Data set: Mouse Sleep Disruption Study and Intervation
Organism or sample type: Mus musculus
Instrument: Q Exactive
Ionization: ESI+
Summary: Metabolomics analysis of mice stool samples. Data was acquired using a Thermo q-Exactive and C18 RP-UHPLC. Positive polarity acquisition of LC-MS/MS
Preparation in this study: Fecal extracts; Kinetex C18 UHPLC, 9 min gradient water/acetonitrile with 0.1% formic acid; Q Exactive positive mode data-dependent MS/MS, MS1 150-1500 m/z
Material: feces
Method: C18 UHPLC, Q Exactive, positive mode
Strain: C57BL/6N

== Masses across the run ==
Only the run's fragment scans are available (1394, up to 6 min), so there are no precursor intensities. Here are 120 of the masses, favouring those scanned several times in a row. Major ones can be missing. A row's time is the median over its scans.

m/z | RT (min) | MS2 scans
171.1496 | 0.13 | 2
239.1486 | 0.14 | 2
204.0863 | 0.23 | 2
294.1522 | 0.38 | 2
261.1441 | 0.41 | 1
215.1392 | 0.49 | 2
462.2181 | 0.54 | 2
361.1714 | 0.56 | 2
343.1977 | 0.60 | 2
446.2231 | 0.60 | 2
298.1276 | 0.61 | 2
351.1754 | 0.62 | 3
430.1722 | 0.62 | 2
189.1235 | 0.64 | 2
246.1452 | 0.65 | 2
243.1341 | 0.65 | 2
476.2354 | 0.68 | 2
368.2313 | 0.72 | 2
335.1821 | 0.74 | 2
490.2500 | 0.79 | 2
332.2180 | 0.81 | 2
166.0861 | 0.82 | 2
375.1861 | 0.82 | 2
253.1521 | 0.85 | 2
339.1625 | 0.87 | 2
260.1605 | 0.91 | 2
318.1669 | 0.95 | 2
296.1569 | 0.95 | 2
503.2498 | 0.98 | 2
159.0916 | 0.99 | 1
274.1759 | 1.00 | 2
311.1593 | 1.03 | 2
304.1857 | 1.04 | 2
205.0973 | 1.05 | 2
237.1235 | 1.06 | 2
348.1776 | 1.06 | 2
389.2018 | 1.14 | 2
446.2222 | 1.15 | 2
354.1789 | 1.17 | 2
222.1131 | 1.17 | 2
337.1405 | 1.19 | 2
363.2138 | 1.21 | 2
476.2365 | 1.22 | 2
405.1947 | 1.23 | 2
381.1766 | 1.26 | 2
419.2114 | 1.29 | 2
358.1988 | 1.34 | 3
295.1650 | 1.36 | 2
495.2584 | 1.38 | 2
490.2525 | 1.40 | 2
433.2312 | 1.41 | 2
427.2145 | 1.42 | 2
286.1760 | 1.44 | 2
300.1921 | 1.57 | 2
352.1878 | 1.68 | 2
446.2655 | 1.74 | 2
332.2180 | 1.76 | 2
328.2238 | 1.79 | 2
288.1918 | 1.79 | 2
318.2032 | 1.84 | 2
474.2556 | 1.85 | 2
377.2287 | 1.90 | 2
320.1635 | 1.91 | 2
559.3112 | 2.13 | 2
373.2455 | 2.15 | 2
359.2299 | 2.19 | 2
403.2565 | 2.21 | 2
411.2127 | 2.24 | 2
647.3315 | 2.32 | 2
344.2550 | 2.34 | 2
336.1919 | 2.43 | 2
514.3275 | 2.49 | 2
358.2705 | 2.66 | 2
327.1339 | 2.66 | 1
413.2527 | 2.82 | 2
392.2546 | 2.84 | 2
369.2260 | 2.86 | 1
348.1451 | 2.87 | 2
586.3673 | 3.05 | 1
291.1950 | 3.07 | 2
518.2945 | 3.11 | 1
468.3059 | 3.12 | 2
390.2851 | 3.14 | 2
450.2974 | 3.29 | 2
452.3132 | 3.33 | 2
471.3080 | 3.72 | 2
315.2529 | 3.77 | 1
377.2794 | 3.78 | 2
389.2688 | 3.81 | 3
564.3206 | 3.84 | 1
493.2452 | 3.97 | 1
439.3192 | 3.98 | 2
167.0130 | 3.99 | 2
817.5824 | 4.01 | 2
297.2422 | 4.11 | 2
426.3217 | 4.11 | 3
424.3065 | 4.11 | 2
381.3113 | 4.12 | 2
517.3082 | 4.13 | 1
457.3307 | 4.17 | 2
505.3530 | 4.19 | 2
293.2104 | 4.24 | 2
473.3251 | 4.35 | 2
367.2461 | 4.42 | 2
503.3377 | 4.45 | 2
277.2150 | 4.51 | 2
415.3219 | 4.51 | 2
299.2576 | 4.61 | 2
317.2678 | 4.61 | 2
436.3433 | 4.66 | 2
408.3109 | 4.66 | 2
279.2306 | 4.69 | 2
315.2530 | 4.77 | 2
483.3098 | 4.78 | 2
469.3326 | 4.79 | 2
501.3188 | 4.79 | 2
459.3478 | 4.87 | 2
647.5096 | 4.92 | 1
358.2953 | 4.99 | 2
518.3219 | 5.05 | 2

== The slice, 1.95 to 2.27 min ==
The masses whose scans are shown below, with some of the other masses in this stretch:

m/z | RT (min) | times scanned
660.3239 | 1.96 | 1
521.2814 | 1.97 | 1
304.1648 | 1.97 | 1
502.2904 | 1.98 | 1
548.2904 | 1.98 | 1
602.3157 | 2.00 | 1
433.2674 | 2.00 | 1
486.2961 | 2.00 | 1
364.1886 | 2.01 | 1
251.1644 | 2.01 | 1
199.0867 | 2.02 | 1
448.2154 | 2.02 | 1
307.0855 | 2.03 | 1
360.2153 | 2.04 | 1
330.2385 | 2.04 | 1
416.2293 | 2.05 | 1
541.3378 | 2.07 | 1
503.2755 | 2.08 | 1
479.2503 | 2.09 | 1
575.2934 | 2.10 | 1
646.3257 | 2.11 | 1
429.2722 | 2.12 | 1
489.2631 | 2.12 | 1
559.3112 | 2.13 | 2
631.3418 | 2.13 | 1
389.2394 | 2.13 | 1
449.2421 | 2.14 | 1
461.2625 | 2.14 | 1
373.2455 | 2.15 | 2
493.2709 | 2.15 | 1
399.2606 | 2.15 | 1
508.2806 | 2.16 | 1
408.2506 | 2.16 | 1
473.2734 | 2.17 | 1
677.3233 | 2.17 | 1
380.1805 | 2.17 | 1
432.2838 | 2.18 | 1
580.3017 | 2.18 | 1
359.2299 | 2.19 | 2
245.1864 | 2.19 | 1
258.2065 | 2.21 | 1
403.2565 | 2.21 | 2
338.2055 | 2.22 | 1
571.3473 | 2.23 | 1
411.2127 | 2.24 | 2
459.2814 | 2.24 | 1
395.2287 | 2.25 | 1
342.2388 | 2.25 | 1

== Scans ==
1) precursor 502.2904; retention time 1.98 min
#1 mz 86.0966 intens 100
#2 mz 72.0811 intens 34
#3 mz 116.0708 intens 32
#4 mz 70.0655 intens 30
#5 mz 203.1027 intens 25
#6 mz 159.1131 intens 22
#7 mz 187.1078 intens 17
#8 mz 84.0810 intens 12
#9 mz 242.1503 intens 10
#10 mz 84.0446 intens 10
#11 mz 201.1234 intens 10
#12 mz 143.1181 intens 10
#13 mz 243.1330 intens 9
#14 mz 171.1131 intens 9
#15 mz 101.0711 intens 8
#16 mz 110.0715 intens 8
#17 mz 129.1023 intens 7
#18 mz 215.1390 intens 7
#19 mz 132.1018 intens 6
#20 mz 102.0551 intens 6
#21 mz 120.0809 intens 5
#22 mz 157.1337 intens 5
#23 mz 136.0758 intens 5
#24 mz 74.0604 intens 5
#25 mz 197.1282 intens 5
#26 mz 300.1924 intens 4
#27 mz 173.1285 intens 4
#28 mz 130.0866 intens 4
C22H40N5O8+; most likely C22H39N5O8 as [M+H]+. No structure assigned.
Annotated peaks: 300.1924 = C14H26N3O4+ | 242.1503 = C11H20N3O3+ | 215.1390 = C10H19N2O3+ | 203.1027 = C8H15N2O4+ | 201.1234 = C9H17N2O3+ | 197.1282 = C10H17N2O2+ | 187.1078 = C8H15N2O3+ | 173.1285 = C8H17N2O2+ | 171.1131 = C8H15N2O2+ | 159.1131 = C7H15N2O2+ | 157.1337 = C8H17N2O+ | 143.1181 = C7H15N2O+ | 136.0758 = C8H10NO+ | 132.1018 = C6H14NO2+ | 130.0866 = C6H12NO2+ | 116.0708 = C5H10NO2+ | 110.0715 = C5H8N3+ | 102.0551 = C4H8NO2+ | 101.0711 = C4H9N2O+ | 86.0966 = C5H12N+ | 84.0810 = C5H10N+ | 84.0446 = C4H6NO+ | 74.0604 = C3H8NO+ | 72.0811 = C4H10N+ | 70.0655 = C4H8N+

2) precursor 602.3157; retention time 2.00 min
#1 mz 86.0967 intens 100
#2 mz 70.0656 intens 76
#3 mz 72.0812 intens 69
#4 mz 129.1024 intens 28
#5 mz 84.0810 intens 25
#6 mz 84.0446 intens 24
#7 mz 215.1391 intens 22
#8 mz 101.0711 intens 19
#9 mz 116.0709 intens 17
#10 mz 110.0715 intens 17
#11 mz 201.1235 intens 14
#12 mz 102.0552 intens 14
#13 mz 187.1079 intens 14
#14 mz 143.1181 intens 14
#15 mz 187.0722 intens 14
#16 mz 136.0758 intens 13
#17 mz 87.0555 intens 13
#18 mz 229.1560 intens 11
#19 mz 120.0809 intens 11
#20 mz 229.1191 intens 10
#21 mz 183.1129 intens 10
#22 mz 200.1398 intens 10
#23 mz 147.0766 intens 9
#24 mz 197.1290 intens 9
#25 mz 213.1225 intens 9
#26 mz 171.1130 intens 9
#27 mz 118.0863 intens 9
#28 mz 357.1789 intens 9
By mass alone: 147.0766 C5H11N2O3+, 143.1181 C7H15N2O+, 136.0758 C8H10NO+, 118.0863 C5H12NO2+, 116.0709 C5H10NO2+, 102.0552 C4H8NO2+, 101.0711 C4H9N2O+, 87.0555 C3H7N2O+, 86.0967 C5H12N+, 84.0810 C5H10N+, 84.0446 C4H6NO+, 72.0812 C4H10N+, 70.0656 C4H8N+. Often a marker: 86.0967 (leucine or isoleucine immonium), 84.0810 (lysine or pipecolate immonium), 84.0446 (glutamate or glutamine fragment); isomers are possible. Formula: undetermined. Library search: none.

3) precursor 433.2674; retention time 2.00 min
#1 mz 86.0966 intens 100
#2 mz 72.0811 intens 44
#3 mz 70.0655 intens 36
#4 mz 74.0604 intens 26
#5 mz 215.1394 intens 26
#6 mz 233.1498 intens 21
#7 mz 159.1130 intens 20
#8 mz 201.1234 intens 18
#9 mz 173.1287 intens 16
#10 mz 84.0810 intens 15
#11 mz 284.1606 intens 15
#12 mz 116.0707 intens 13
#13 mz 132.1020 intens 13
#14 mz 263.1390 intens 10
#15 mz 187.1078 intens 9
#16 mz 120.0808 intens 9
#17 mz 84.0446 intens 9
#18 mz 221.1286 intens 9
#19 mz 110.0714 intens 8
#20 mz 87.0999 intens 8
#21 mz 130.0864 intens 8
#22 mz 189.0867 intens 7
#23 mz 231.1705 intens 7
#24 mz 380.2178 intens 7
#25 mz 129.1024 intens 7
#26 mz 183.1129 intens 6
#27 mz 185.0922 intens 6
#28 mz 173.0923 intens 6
C19H37N4O7+; most likely C19H36N4O7 as [M+H]+. No structure assigned.
Annotated peaks: 380.2178 = C19H30N3O5+ loss of 2 H2O + NH3 | 284.1606 = C13H22N3O4+ | 233.1498 = C10H21N2O4+ | 231.1705 = C11H23N2O3+ | 221.1286 = C12H17N2O2+ | 215.1394 = C10H19N2O3+ | 201.1234 = C9H17N2O3+ | 189.0867 = C7H13N2O4+ | 187.1078 = C8H15N2O3+ | 185.0922 = C8H13N2O3+ | 183.1129 = C9H15N2O2+ | 173.1287 = C8H17N2O2+ | 173.0923 = C7H13N2O3+ | 159.1130 = C7H15N2O2+ | 132.1020 = C6H14NO2+ | 130.0864 = C6H12NO2+ | 116.0707 = C5H10NO2+ | 110.0714 = C5H8N3+ | 86.0966 = C5H12N+ | 84.0810 = C5H10N+ | 84.0446 = C4H6NO+ | 74.0604 = C3H8NO+ | 72.0811 = C4H10N+ | 70.0655 = C4H8N+

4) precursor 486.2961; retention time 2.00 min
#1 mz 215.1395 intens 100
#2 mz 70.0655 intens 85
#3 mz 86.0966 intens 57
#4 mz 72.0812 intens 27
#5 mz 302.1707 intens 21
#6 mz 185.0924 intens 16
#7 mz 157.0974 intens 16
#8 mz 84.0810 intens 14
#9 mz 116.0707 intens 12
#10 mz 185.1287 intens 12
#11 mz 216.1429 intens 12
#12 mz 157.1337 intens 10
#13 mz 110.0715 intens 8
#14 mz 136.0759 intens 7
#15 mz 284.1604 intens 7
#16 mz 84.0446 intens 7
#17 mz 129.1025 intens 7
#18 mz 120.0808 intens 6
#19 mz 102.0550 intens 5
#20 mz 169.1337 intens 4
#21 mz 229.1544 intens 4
By mass alone: 157.1337 C8H17N2O+, 157.0974 C7H13N2O2+, 136.0759 C8H10NO+, 116.0707 C5H10NO2+, 102.0550 C4H8NO2+, 86.0966 C5H12N+, 84.0810 C5H10N+, 84.0446 C4H6NO+, 72.0812 C4H10N+, 70.0655 C4H8N+. Often a marker: 86.0966 (leucine or isoleucine immonium), 70.0655 (proline immonium); isomers are possible. Formula candidates: C27H40N3O5+ 0.27. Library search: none.

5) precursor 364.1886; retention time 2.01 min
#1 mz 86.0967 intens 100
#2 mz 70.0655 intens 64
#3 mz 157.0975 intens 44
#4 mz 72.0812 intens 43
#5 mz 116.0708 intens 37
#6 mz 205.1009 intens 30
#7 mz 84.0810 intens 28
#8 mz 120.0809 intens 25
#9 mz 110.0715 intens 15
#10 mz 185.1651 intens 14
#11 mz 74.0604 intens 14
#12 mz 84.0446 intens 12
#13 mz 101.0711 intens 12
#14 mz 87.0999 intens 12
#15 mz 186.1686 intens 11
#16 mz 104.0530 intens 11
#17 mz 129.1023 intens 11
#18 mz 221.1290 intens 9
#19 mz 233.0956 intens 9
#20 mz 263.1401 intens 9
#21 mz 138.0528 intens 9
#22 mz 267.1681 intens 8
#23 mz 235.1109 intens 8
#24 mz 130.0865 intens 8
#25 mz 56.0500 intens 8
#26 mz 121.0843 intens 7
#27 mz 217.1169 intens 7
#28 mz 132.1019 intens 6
Tentative composition C18H26N3O5+. A better scan would help confirm this.
Annotated peaks: 263.1401 = C14H19N2O3+ | 233.0956 = C17H13O+ | 221.1290 = C12H17N2O2+ | 205.1009 = C16H13+ | 185.1651 = C10H21N2O+ | 157.0975 = C7H13N2O2+ | 132.1019 = C6H14NO2+ | 130.0865 = C6H12NO2+ | 116.0708 = C5H10NO2+ | 110.0715 = C5H8N3+ | 101.0711 = C4H9N2O+ | 86.0967 = C5H12N+ | 84.0810 = C5H10N+ | 84.0446 = C4H6NO+ | 74.0604 = C3H8NO+ | 72.0812 = C4H10N+ | 70.0655 = C4H8N+ | 56.0500 = C3H6N+
Ranked candidates for C18H25N3O5 [M+H]+: Thr-Pro-Phe, CC(O)C(N)C(=O)N1CCCC1C(=O)NC(Cc1ccccc1)C(=O)O (0.39) | something else (0.61)

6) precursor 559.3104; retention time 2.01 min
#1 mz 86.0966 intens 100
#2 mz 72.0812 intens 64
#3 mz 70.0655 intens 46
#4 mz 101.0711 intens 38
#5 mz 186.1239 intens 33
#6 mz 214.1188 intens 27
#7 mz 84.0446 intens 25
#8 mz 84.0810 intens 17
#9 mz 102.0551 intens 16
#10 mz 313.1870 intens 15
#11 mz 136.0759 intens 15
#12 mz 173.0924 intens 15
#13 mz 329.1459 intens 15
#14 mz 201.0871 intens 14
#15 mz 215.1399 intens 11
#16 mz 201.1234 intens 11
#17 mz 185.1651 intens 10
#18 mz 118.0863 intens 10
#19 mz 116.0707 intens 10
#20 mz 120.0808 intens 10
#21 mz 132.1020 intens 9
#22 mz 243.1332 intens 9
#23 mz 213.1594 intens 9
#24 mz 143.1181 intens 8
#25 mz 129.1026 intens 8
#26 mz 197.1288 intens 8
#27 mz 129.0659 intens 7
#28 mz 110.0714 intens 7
Tentative composition C24H43N6O9+. A better scan would help confirm this.
Annotated peaks: 329.1459 = C13H21N4O6+ | 215.1399 = C10H19N2O3+ | 214.1188 = C9H16N3O3+ | 213.1594 = C11H21N2O2+ | 201.1234 = C9H17N2O3+ | 201.0871 = C8H13N2O4+ | 197.1288 = C10H17N2O2+ | 186.1239 = C8H16N3O2+ | 185.1651 = C10H21N2O+ | 173.0924 = C7H13N2O3+ | 143.1181 = C7H15N2O+ | 136.0759 = C8H10NO+ | 132.1020 = C6H14NO2+ | 129.0659 = C5H9N2O2+ | 118.0863 = C5H12NO2+ | 116.0707 = C5H10NO2+ | 110.0714 = C5H8N3+ | 102.0551 = C4H8NO2+ | 101.0711 = C4H9N2O+ | 86.0966 = C5H12N+ | 84.0810 = C5H10N+ | 84.0446 = C4H6NO+ | 72.0812 = C4H10N+ | 70.0655 = C4H8N+

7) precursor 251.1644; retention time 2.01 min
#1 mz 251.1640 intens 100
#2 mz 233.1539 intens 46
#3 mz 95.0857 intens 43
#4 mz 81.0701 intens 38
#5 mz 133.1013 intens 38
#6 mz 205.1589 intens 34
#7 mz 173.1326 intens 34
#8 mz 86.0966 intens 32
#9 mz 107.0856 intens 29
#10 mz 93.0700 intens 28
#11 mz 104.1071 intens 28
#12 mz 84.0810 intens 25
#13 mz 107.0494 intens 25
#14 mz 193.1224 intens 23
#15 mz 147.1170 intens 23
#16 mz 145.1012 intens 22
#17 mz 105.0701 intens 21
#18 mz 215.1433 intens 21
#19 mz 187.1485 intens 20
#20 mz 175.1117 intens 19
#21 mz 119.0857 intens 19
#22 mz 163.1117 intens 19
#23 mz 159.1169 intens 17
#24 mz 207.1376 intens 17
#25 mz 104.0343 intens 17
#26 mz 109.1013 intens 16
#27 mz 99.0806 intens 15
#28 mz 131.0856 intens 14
Precursor loses H2O to 233.1539, 2 H2O to 215.1433, CH2O2 to 205.1589, CH2O2 + H2O to 187.1485. By mass alone: 173.1326 C13H17+, 159.1169 C12H15+, 147.1170 C11H15+, 145.1012 C11H13+, 133.1013 C10H13+, 131.0856 C10H11+, 119.0857 C9H11+, 109.1013 C8H13+, 107.0856 C8H11+, 107.0494 C7H7O+, 105.0701 C8H9+, 104.1071 C5H14NO+, 99.0806 C6H11O+, 95.0857 C7H11+, 93.0700 C7H9+, 86.0966 C5H12N+, 84.0810 C5H10N+, 81.0701 C6H9+. Often a marker: 104.1071 (choline), 86.0966 (leucine or isoleucine immonium), 84.0810 (lysine or pipecolate immonium); isomers are possible. Formula: undetermined. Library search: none.

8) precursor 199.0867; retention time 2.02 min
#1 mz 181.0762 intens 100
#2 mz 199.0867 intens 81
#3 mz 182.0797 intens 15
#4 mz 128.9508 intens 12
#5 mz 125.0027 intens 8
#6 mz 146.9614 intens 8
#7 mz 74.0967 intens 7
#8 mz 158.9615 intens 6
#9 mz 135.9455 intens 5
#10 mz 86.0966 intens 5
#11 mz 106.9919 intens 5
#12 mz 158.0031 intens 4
C12H11N2O+; most likely C12H10N2O as [M+H]+. No structure assigned.
Annotated peaks: 199.0867 = precursor | 181.0762 = C12H9N2+ loss of H2O
Ranked candidates for C12H10N2O [M+H]+: OCc1nccc2c1[nH]c1ccccc12 (0.07) | 9H-pyrido[3,4-b]indol-3-ylmethanol, OCc1cc2c(cn1)[nH]c1ccccc12 (0.04) | something else (0.89)

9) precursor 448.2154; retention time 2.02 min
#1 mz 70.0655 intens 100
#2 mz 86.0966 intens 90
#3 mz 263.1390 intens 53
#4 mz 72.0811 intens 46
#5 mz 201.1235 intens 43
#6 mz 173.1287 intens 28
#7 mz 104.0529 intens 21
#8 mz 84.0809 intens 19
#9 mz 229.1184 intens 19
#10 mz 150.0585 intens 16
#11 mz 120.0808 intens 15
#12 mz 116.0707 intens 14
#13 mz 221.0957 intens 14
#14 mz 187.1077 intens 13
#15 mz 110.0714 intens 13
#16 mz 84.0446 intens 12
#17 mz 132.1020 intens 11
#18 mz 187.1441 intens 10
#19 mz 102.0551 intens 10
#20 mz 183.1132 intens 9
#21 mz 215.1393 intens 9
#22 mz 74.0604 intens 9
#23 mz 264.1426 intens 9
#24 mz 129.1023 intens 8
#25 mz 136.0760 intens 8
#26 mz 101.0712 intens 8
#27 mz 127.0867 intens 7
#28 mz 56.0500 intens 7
By mass alone: 136.0760 C8H10NO+, 116.0707 C5H10NO2+, 110.0714 C5H8N3+, 102.0551 C4H8NO2+, 101.0712 C4H9N2O+, 86.0966 C5H12N+, 84.0809 C5H10N+, 84.0446 C4H6NO+, 74.0604 C3H8NO+, 72.0811 C4H10N+, 70.0655 C4H8N+, 56.0500 C3H6N+. Often a marker: 86.0966 (leucine or isoleucine immonium), 84.0809 (lysine or pipecolate immonium), 70.0655 (proline immonium); isomers are possible. Formula: undetermined. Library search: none.

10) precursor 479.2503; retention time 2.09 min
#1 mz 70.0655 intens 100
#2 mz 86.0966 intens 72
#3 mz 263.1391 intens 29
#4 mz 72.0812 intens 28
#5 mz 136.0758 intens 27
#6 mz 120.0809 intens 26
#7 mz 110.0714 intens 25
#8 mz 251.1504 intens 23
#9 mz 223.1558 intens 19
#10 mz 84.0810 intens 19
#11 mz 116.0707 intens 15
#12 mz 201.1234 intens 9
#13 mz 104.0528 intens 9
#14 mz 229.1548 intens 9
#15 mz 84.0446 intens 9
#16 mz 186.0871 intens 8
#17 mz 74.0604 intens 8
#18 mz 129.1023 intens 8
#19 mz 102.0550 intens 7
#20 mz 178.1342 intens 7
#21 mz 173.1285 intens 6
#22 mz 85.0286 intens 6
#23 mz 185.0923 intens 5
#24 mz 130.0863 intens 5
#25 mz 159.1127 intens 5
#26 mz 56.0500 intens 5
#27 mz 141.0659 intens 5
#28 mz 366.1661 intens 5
C23H35N4O7+; most likely C23H34N4O7 as [M+H]+. No structure assigned.
Annotated peaks: 366.1661 = C17H24N3O6+ | 263.1391 = C14H19N2O3+ | 229.1548 = C11H21N2O3+ | 223.1558 = C11H19N4O+ | 201.1234 = C9H17N2O3+ | 186.0871 = C7H12N3O3+ | 185.0923 = C8H13N2O3+ | 178.1342 = C10H16N3+ | 173.1285 = C8H17N2O2+ | 159.1127 = C7H15N2O2+ | 141.0659 = C6H9N2O2+ | 136.0758 = C8H10NO+ | 130.0863 = C6H12NO2+ | 116.0707 = C5H10NO2+ | 110.0714 = C5H8N3+ | 102.0550 = C4H8NO2+ | 86.0966 = C5H12N+ | 85.0286 = C4H5O2+ | 84.0810 = C5H10N+ | 84.0446 = C4H6NO+ | 74.0604 = C3H8NO+ | 72.0812 = C4H10N+ | 70.0655 = C4H8N+ | 56.0500 = C3H6N+

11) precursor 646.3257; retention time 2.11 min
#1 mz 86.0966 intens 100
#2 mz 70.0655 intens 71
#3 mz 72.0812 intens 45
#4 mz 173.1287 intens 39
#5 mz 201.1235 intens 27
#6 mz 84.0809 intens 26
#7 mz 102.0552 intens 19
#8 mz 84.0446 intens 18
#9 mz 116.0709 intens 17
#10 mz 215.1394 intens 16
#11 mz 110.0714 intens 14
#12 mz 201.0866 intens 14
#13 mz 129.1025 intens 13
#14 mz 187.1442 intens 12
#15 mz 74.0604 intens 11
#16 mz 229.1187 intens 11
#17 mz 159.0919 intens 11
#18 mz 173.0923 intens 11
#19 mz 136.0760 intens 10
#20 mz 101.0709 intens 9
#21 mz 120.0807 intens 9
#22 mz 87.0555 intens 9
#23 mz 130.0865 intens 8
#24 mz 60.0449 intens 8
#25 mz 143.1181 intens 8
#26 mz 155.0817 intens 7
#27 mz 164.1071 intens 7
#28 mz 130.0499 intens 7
By mass alone: 173.0923 C7H13N2O3+, 159.0919 C10H11N2+, 155.0817 C7H11N2O2+, 143.1181 C7H15N2O+, 136.0760 C8H10NO+, 130.0865 C6H12NO2+, 130.0499 C5H8NO3+, 116.0709 C5H10NO2+, 110.0714 C5H8N3+, 102.0552 C4H8NO2+, 101.0709 C4H9N2O+, 87.0555 C3H7N2O+, 86.0966 C5H12N+, 84.0809 C5H10N+, 84.0446 C4H6NO+, 74.0604 C3H8NO+, 72.0812 C4H10N+, 70.0655 C4H8N+, 60.0449 C2H6NO+. Often a marker: 86.0966 (leucine or isoleucine immonium), 84.0809 (lysine or pipecolate immonium), 84.0446 (glutamate or glutamine fragment); isomers are possible. Formula: undetermined. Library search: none.

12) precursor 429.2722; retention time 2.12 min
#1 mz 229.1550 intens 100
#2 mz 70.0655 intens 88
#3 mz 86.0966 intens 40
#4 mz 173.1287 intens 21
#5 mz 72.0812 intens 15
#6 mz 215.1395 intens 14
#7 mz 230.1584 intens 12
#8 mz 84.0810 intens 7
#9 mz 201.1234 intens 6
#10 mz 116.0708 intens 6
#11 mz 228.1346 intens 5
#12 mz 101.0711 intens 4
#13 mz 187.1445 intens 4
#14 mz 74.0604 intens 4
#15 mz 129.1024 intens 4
C20H37N4O6+; most likely C20H36N4O6 as [M+H]+. No structure assigned.
Annotated peaks: 229.1550 = C11H21N2O3+ | 228.1346 = C10H18N3O3+ | 215.1395 = C10H19N2O3+ | 201.1234 = C9H17N2O3+ | 187.1445 = C9H19N2O2+ | 173.1287 = C8H17N2O2+ | 116.0708 = C5H10NO2+ | 101.0711 = C4H9N2O+ | 86.0966 = C5H12N+ | 84.0810 = C5H10N+ | 74.0604 = C3H8NO+ | 72.0812 = C4H10N+ | 70.0655 = C4H8N+
Ranked candidates for C20H36N4O6 [M+H]+: CCC(C)C(NC(=O)C1CCCN1C(=O)C(NC(=O)C(N)C(C)O)C(C)C)C(=O)O (in silico) (0.09) | CC(C)CC(NC(=O)C1CCCN1C(=O)C(NC(=O)C(N)C(C)O)C(C)C)C(=O)O (in silico) (0.03) | something else (0.88)

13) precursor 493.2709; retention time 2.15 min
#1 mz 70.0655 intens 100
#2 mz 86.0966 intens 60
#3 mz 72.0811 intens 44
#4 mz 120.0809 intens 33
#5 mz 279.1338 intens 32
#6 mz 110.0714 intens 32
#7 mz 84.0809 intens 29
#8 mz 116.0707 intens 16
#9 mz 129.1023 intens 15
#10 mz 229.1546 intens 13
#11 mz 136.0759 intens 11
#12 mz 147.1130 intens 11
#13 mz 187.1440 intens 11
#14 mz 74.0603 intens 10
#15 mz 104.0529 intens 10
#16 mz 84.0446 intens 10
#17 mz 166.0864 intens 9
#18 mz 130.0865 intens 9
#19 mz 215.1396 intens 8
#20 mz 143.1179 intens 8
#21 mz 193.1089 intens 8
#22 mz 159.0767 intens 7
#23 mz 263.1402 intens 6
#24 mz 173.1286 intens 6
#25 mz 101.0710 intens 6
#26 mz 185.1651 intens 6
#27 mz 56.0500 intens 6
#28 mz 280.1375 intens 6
By mass alone: 159.0767 C6H11N2O3+, 147.1130 C6H15N2O2+, 136.0759 C8H10NO+, 130.0865 C6H12NO2+, 116.0707 C5H10NO2+, 110.0714 C5H8N3+, 101.0710 C4H9N2O+, 86.0966 C5H12N+, 84.0809 C5H10N+, 84.0446 C4H6NO+, 74.0603 C3H8NO+, 72.0811 C4H10N+, 70.0655 C4H8N+, 56.0500 C3H6N+. Often a marker: 110.0714 (histidine immonium), 86.0966 (leucine or isoleucine immonium), 84.0809 (lysine or pipecolate immonium); isomers are possible. Formula candidates: C29H37N2O5+ 0.20. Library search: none.

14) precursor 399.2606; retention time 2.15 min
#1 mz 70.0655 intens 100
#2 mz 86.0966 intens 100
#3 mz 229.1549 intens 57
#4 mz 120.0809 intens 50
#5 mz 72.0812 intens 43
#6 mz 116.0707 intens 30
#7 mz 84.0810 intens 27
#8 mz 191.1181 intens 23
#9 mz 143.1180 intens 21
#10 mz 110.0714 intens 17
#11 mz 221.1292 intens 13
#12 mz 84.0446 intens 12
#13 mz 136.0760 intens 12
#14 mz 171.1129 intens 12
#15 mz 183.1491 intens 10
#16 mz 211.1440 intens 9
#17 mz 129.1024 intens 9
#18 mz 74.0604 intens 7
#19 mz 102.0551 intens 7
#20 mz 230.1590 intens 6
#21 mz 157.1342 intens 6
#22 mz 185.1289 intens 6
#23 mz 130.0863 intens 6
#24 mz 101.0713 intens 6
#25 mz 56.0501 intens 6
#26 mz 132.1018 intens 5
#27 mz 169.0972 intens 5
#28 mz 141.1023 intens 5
Tentatively CCC(C)C(NC(=O)C1CCCN1C(=O)C(NC(=O)C(C)N)C(C)C)C(=O)O or a related isomer (C19H34N4O5, [M+H]+). Class: Polypeptides.
Annotated peaks: 229.1549 = C11H21N2O3+ | 221.1292 = C12H17N2O2+ | 211.1440 = C11H19N2O2+ | 191.1181 = C11H15N2O+ | 185.1289 = C9H17N2O2+ | 183.1491 = C10H19N2O+ | 171.1129 = C8H15N2O2+ | 169.0972 = C8H13N2O2+ | 157.1342 = C8H17N2O+ | 143.1180 = C7H15N2O+ | 141.1023 = C7H13N2O+ | 136.0760 = C8H10NO+ | 132.1018 = C6H14NO2+ | 130.0863 = C6H12NO2+ | 116.0707 = C5H10NO2+ | 110.0714 = C5H8N3+ | 102.0551 = C4H8NO2+ | 101.0713 = C4H9N2O+ | 86.0966 = C5H12N+ | 84.0810 = C5H10N+ | 84.0446 = C4H6NO+ | 74.0604 = C3H8NO+ | 72.0812 = C4H10N+ | 70.0655 = C4H8N+ | 56.0501 = C3H6N+
Ranked candidates for C19H34N4O5 [M+H]+: CCC(C)C(NC(=O)C1CCCN1C(=O)C(NC(=O)C(C)N)C(C)C)C(=O)O (0.12) | CCC(C)C(NC(=O)C1CCCN1C(=O)C(C)NC(=O)C(N)C(C)C)C(=O)O (in silico) (0.04) | something else (0.84)

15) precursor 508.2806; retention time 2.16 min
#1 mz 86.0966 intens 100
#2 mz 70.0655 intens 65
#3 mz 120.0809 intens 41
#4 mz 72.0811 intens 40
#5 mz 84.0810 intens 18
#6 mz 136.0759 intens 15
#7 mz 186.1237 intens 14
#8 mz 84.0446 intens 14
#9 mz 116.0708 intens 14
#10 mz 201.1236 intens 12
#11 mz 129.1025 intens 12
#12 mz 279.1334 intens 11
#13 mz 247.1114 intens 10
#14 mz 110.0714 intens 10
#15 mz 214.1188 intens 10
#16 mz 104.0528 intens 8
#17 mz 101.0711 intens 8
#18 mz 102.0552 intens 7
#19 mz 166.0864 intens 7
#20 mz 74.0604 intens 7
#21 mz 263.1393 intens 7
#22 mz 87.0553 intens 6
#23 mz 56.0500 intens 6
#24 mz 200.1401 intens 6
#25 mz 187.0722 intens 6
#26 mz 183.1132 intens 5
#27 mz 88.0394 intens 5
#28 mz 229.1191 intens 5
Tentative composition C21H42N5O7S+. Another ion of the same compound would help confirm this.
Annotated peaks: 279.1334 = C14H19N2O4+ | 263.1393 = C14H19N2O3+ | 229.1191 = C10H17N2O4+ | 214.1188 = C9H16N3O3+ | 201.1236 = C9H17N2O3+ | 200.1401 = C9H18N3O2+ | 187.0722 = C7H11N2O4+ | 186.1237 = C8H16N3O2+ | 183.1132 = C9H15N2O2+ | 166.0864 = C9H12NO2+ | 136.0759 = C8H10NO+ | 116.0708 = C5H10NO2+ | 110.0714 = C5H8N3+ | 104.0528 = C4H10NS+ | 102.0552 = C4H8NO2+ | 101.0711 = C4H9N2O+ | 88.0394 = C3H6NO2+ | 87.0553 = C3H7N2O+ | 86.0966 = C5H12N+ | 84.0810 = C5H10N+ | 84.0446 = C4H6NO+ | 74.0604 = C3H8NO+ | 72.0811 = C4H10N+ | 70.0655 = C4H8N+ | 56.0500 = C3H6N+

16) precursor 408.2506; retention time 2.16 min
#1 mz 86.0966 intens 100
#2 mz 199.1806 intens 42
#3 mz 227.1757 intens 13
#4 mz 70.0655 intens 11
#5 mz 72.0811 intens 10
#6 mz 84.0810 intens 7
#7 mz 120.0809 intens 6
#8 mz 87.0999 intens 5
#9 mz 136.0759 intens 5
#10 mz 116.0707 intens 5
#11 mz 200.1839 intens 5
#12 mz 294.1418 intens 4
Tentatively Leu-Ile-Tyr, CCC(C)C(NC(=O)C(N)CC(C)C)C(=O)NC(Cc1ccc(O)cc1)C(=O)O or a related isomer (C21H33N3O5, [M+H]+). Class: Polypeptides.
Annotated peaks: 227.1757 = C12H23N2O2+ | 199.1806 = C11H23N2O+ | 136.0759 = C8H10NO+ | 116.0707 = C5H10NO2+ | 86.0966 = C5H12N+ | 84.0810 = C5H10N+ | 72.0811 = C4H10N+ | 70.0655 = C4H8N+
Ranked candidates for C21H33N3O5 [M+H]+: Leu-Ile-Tyr, CCC(C)C(NC(=O)C(N)CC(C)C)C(=O)NC(Cc1ccc(O)cc1)C(=O)O (0.05) | Leu-Leu-Tyr, CC(C)CC(N)C(=O)NC(CC(C)C)C(=O)NC(Cc1ccc(O)cc1)C(=O)O (0.05) | Ile-Ile-Tyr, CCC(C)C(N)C(=O)NC(C(=O)NC(Cc1ccc(O)cc1)C(=O)O)C(C)CC (0.03) | Ile-Leu-Tyr, CCC(C)C(N)C(=O)NC(CC(C)C)C(=O)NC(Cc1ccc(O)cc1)C(=O)O (0.03) | something else (0.84)

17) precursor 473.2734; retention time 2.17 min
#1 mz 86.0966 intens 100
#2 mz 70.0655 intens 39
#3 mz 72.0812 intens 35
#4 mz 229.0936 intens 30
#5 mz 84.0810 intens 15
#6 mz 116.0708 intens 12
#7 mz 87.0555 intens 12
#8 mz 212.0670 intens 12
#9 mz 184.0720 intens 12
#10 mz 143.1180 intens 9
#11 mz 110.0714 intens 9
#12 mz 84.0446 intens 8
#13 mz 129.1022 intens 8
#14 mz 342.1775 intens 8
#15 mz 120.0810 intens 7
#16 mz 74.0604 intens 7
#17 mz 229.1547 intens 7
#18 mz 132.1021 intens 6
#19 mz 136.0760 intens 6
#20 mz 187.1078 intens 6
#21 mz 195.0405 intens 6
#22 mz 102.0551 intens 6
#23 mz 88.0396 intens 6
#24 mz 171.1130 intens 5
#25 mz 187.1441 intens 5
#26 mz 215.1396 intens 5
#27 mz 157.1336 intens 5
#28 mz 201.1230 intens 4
C20H37N6O7+; most likely C20H36N6O7 as [M+H]+. No structure assigned.
Annotated peaks: 342.1775 = C14H24N5O5+ | 229.1547 = C11H21N2O3+ | 229.0936 = C8H13N4O4+ | 215.1396 = C10H19N2O3+ | 212.0670 = C8H10N3O4+ | 201.1230 = C9H17N2O3+ | 195.0405 = C8H7N2O4+ | 187.1441 = C9H19N2O2+ | 187.1078 = C8H15N2O3+ | 184.0720 = C7H10N3O3+ | 171.1130 = C8H15N2O2+ | 157.1336 = C8H17N2O+ | 143.1180 = C7H15N2O+ | 136.0760 = C8H10NO+ | 132.1021 = C6H14NO2+ | 116.0708 = C5H10NO2+ | 110.0714 = C5H8N3+ | 102.0551 = C4H8NO2+ | 88.0396 = C3H6NO2+ | 87.0555 = C3H7N2O+ | 86.0966 = C5H12N+ | 84.0810 = C5H10N+ | 84.0446 = C4H6NO+ | 74.0604 = C3H8NO+ | 72.0812 = C4H10N+ | 70.0655 = C4H8N+

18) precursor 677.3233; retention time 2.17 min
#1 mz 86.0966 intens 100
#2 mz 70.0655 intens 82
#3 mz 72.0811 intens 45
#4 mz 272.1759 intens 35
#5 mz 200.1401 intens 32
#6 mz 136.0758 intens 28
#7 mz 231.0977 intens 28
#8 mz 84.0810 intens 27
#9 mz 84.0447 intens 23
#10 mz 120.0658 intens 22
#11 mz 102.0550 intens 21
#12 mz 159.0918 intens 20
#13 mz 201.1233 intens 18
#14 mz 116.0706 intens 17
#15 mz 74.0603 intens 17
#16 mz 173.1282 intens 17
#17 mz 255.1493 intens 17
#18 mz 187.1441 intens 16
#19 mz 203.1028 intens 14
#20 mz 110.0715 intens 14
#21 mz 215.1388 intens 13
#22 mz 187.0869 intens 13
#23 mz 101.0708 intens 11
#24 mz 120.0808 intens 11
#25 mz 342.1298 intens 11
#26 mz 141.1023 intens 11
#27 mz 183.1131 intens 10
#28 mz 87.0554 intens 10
By mass alone: 159.0918 C10H11N2+, 136.0758 C8H10NO+, 116.0706 C5H10NO2+, 102.0550 C4H8NO2+, 101.0708 C4H9N2O+, 87.0554 C3H7N2O+, 86.0966 C5H12N+, 84.0810 C5H10N+, 84.0447 C4H6NO+, 74.0603 C3H8NO+, 72.0811 C4H10N+, 70.0655 C4H8N+. Often a marker: 159.0918 (tryptophan immonium), 136.0758 (tyrosine immonium), 86.0966 (leucine or isoleucine immonium); isomers are possible. Formula candidates: C29H49N4O14+ 0.16. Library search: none.

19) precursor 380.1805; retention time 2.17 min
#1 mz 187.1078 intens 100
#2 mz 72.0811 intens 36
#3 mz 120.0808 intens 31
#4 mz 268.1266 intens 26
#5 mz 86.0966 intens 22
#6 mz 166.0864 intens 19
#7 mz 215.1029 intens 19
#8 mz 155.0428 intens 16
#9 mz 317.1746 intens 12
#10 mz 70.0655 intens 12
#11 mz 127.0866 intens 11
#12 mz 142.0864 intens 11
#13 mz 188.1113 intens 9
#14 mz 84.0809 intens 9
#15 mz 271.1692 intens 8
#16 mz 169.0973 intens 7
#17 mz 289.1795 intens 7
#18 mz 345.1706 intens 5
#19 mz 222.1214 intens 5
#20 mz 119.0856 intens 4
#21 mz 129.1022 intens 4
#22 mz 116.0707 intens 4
Tentatively Asp-Val-Phe, CC(C)C(NC(=O)C(N)CC(=O)O)C(=O)NC(Cc1ccccc1)C(=O)O or a related isomer (C18H25N3O6, [M+H]+). Class: Polypeptides.
Annotated peaks: 317.1746 = C17H23N3O3+• | 215.1029 = C9H15N2O4+ | 187.1078 = C8H15N2O3+ | 169.0973 = C8H13N2O2+ | 166.0864 = C9H12NO2+ | 142.0864 = C7H12NO2+ | 127.0866 = C6H11N2O+ | 119.0856 = C9H11+ | 116.0707 = C5H10NO2+ | 86.0966 = C5H12N+ | 84.0809 = C5H10N+ | 72.0811 = C4H10N+ | 70.0655 = C4H8N+

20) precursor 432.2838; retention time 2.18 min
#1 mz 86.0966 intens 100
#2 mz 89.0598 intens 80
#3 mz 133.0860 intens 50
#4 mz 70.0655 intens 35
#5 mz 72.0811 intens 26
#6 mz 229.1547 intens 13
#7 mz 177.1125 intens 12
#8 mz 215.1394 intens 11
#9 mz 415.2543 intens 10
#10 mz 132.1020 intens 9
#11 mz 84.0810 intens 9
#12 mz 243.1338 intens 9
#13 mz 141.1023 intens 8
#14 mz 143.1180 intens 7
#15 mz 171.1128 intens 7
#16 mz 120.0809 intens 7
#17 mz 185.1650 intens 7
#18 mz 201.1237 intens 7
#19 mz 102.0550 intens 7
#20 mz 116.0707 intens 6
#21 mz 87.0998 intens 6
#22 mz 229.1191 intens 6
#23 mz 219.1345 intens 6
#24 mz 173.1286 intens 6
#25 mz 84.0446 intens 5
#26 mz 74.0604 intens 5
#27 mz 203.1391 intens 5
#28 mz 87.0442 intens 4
By mass alone: 116.0707 C5H10NO2+, 102.0550 C4H8NO2+, 89.0598 C4H9O2+, 86.0966 C5H12N+, 84.0810 C5H10N+, 84.0446 C4H6NO+, 74.0604 C3H8NO+, 72.0811 C4H10N+, 70.0655 C4H8N+. Often a marker: 89.0598 (polyethylene glycol unit), 86.0966 (leucine or isoleucine immonium), 70.0655 (proline immonium); isomers are possible. Formula: undetermined. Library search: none.

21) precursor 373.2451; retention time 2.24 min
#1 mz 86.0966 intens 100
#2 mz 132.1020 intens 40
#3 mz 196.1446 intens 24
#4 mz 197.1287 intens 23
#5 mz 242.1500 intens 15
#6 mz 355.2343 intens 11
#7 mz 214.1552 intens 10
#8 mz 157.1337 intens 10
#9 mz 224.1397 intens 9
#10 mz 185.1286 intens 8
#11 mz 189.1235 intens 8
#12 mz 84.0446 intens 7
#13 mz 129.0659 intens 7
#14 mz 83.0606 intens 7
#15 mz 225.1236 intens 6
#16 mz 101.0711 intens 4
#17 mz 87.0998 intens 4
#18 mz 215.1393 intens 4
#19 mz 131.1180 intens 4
Tentatively Gln-Leu-Ile, CCC(C)C(NC(=O)C(CC(C)C)NC(=O)C(N)CCC(N)=O)C(=O)O or a related isomer (C17H32N4O5, [M+H]+). Class: Carboxylic acids and derivatives.
Annotated peaks: 355.2343 = C17H31N4O4+ loss of H2O | 242.1500 = C11H20N3O3+ | 225.1236 = C11H17N2O3+ | 224.1397 = C11H18N3O2+ | 215.1393 = C10H19N2O3+ | 214.1552 = C10H20N3O2+ | 197.1287 = C10H17N2O2+ | 196.1446 = C10H18N3O+ | 189.1235 = C8H17N2O3+ | 185.1286 = C9H17N2O2+ | 157.1337 = C8H17N2O+ | 132.1020 = C6H14NO2+ | 131.1180 = C6H15N2O+ | 129.0659 = C5H9N2O2+ | 101.0711 = C4H9N2O+ | 86.0966 = C5H12N+ | 84.0446 = C4H6NO+ | 83.0606 = C4H7N2+

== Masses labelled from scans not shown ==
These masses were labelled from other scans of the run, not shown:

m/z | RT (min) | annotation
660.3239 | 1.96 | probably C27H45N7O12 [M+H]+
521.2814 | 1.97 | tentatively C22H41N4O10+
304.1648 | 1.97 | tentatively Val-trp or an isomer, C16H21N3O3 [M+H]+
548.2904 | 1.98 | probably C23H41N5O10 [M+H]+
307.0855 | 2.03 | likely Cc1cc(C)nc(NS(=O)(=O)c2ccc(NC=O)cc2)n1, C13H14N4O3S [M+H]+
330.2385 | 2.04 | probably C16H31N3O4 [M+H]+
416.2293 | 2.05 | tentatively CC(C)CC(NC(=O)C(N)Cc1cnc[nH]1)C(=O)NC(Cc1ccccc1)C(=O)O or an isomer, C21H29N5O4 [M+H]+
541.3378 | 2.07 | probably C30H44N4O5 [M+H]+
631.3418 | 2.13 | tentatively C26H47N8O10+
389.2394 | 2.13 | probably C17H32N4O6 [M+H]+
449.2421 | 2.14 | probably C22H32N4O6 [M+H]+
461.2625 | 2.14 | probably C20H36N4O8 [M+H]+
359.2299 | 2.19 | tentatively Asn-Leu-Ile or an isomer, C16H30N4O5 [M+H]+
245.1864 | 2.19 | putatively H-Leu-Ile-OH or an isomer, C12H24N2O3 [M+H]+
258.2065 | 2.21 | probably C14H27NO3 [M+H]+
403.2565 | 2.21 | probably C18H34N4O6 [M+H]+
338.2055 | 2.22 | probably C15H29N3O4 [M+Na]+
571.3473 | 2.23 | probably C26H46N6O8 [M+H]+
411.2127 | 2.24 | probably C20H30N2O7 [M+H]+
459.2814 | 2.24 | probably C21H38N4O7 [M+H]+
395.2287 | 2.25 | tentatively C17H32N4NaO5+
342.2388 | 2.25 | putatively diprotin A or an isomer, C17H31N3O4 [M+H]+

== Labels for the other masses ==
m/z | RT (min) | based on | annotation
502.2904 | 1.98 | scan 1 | probably C22H39N5O8 [M+H]+
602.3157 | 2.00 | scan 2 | unknown
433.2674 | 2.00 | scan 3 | probably C19H36N4O7 [M+H]+
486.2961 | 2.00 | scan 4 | unknown
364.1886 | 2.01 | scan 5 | tentatively C18H26N3O5+
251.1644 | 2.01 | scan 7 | unknown
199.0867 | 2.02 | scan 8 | probably C12H10N2O [M+H]+
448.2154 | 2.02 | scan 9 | unknown
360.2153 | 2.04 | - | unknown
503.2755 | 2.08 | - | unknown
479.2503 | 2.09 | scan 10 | probably C23H34N4O7 [M+H]+
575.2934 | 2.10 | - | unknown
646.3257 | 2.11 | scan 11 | unknown
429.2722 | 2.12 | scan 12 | probably C20H36N4O6 [M+H]+
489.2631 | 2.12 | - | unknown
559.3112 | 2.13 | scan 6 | tentatively C24H43N6O9+
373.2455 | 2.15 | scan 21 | tentatively Gln-Leu-Ile or an isomer, C17H32N4O5 [M+H]+
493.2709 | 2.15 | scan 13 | unknown
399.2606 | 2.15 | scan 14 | tentatively CCC(C)C(NC(=O)C1CCCN1C(=O)C(NC(=O)C(C)N)C(C)C)C(=O)O or an isomer, C19H34N4O5 [M+H]+
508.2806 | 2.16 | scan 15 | tentatively C21H42N5O7S+
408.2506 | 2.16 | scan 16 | tentatively Leu-Ile-Tyr or an isomer, C21H33N3O5 [M+H]+
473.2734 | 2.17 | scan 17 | probably C20H36N6O7 [M+H]+
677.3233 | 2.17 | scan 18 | unknown
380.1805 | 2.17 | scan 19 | tentatively Asp-Val-Phe or an isomer, C18H25N3O6 [M+H]+
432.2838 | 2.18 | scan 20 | unknown
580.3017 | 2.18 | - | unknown